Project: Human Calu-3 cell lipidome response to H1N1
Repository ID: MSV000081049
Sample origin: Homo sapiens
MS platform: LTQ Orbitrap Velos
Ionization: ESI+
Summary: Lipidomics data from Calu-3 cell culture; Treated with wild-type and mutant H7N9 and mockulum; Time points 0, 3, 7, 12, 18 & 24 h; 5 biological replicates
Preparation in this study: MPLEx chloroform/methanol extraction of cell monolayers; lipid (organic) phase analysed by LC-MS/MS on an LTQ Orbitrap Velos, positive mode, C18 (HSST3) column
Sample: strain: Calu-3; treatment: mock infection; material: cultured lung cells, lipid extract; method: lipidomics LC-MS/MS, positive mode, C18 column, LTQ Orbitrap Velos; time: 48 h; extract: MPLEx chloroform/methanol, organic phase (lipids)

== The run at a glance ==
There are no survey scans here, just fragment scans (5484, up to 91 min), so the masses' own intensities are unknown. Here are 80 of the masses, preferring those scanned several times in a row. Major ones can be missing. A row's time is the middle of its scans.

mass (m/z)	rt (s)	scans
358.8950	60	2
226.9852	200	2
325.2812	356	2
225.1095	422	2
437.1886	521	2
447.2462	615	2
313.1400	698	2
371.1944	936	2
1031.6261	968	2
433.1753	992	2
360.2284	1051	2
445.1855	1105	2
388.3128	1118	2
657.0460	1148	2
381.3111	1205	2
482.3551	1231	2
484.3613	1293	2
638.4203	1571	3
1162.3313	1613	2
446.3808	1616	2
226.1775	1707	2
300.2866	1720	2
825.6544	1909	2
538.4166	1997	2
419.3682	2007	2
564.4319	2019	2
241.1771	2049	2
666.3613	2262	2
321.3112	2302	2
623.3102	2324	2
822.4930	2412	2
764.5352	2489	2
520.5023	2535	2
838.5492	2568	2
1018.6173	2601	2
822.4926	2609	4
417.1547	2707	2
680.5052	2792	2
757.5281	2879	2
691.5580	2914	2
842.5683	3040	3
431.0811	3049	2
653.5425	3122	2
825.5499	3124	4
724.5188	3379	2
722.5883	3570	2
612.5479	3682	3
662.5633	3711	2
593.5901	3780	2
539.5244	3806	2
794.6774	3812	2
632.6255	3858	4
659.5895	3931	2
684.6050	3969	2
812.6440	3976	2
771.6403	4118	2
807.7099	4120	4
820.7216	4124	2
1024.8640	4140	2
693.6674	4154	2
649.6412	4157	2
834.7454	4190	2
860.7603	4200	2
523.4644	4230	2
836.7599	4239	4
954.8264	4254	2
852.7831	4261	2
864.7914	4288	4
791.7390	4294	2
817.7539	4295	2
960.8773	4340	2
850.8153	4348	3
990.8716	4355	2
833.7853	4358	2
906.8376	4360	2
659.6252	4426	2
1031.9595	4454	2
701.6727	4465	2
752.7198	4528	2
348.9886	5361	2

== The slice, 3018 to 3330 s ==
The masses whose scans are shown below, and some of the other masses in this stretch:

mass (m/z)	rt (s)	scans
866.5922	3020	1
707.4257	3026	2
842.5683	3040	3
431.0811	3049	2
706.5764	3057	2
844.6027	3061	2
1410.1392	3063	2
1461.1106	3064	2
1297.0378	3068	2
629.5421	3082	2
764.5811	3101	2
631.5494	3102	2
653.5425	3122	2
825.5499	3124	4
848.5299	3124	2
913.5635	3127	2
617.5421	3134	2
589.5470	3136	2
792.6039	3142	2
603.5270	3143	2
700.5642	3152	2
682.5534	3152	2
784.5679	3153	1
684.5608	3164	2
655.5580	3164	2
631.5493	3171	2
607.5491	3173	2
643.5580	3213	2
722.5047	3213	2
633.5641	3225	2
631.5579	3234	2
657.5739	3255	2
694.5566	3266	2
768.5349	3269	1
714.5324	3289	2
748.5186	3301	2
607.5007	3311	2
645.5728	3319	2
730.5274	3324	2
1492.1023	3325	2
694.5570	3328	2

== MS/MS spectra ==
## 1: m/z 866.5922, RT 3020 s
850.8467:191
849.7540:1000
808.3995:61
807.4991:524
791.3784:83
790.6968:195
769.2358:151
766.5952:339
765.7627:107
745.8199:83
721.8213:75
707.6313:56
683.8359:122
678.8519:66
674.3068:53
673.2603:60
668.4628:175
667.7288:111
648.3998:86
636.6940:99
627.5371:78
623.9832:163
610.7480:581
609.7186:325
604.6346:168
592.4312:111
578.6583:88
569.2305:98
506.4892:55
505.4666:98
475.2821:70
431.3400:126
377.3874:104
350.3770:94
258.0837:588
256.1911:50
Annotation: Ion formula probably C48H85NO10P+. Much of the strong signal is not assigned to this ion.

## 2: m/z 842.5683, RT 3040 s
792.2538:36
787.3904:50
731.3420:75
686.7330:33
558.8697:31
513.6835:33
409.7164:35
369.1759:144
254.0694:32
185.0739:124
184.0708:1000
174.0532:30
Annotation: Ion formula probably C47H82NNaO8P+. (p = 0.61)

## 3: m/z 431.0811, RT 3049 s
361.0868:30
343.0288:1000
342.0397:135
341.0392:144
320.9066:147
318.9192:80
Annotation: Reads as inorganic or metal-containing ion. This scan alone may not settle the call. (p = 0.71)

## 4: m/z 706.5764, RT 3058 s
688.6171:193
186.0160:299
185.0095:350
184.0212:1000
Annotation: Ion formula C39H81NO7P+; adduct and structure open. This scan alone may not settle the call. Much of the strong signal is not assigned to this ion.

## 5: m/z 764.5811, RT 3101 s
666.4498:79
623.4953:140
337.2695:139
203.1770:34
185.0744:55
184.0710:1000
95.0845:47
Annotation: Ion formula probably C41H83NO9P+. This scan alone may not settle the call.

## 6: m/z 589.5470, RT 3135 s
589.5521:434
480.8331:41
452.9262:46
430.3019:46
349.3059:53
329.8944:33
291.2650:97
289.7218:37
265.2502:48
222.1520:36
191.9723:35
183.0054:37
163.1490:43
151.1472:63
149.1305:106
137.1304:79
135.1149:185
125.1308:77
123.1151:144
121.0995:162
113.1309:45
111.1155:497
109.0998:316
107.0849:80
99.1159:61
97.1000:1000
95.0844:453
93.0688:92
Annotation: By mass alone: 151.1472 C11H19+, 107.0849 C8H11+.

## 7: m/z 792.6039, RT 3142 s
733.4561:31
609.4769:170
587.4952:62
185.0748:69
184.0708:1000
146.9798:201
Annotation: Ion formula probably C43H85NO9P+. What was isolated is the M+2 isotope of that ion.

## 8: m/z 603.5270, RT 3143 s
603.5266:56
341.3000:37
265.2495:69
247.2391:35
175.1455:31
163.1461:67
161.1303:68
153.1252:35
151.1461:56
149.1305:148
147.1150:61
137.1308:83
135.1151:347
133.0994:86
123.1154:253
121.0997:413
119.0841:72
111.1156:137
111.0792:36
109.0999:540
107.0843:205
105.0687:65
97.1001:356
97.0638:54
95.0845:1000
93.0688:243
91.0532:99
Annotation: Ion formula probably C39H69O4+. What was isolated is the M+2 isotope of that ion.

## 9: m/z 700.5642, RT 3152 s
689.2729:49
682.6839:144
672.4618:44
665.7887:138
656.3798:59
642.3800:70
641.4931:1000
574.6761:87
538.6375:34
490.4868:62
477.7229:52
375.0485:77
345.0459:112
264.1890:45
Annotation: Candidate ion formulas, none certain: C40H79NO6P+, score 0.18. Neutral losses: C3H9N to 641.4931.

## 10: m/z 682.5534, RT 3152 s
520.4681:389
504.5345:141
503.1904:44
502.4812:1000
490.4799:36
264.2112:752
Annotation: Reads as inorganic or metal-containing ion. This scan alone may not settle the call. (p = 0.78)

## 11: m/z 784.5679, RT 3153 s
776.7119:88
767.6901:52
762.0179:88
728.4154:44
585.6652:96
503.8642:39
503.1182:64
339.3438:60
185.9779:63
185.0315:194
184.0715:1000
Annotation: Ion formula probably C44H81NO8P+. What was isolated is the M+2 isotope of that ion.

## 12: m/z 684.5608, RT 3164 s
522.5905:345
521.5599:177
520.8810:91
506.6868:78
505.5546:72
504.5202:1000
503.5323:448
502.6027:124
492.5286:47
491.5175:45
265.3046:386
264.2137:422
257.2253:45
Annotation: Reads as inorganic or metal-containing ion. (p = 0.65)

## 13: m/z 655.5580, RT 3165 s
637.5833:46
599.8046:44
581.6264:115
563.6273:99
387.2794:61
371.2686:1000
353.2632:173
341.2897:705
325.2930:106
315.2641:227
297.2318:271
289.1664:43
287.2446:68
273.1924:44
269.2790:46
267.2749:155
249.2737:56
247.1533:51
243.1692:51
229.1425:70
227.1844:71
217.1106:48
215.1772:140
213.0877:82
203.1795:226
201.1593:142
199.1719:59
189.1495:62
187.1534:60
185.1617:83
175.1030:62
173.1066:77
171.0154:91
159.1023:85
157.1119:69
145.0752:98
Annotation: By mass alone: 173.1066 C11H13N2+, 159.1023 C8H15O3+, 145.0752 C9H9N2+.

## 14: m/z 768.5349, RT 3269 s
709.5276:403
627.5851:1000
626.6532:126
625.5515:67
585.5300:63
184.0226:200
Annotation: Ion formula probably C43H77NO8P+. What was isolated is the M+2 isotope of that ion.

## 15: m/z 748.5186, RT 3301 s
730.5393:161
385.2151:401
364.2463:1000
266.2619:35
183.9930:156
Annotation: Candidate ion formulas, none certain: C43H76NO5P2+, score 0.08.

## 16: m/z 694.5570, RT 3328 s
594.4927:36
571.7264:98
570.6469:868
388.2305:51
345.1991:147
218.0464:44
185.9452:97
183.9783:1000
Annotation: Reads as inorganic or metal-containing ion. (p = 0.65)

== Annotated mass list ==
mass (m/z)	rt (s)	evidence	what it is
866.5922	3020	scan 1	tentatively C48H85NO10P+ (the spectrum may be mixed)
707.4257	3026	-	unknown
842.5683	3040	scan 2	tentatively C47H82NNaO8P+
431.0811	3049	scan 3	probably an inorganic or metal-containing ion
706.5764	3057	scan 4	probably C39H81NO7P+ (the spectrum may be mixed)
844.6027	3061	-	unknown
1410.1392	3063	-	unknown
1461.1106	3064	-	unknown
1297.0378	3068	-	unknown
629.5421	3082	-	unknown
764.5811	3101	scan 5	tentatively C41H83NO9P+
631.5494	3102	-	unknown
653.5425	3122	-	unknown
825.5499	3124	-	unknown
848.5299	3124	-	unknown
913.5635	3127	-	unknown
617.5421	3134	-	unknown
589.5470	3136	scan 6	unknown
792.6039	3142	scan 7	perhaps an isotope peak of C43H85NO9P+
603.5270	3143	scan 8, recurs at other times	perhaps an isotope peak of C39H69O4+ (perhaps background, or a peak's tail)
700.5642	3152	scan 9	unknown
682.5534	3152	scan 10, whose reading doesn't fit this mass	unknown
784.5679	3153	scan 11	perhaps an isotope peak of C44H81NO8P+
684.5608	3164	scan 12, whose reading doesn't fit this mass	unknown
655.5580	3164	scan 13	unknown
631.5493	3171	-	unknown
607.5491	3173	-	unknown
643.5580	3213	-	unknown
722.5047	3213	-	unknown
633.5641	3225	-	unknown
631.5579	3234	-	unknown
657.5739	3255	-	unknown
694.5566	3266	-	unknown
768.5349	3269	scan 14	perhaps an isotope peak of C43H77NO8P+
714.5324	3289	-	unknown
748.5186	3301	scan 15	unknown
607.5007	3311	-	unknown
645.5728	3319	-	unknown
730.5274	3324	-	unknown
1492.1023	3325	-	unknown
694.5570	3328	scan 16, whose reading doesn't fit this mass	unknown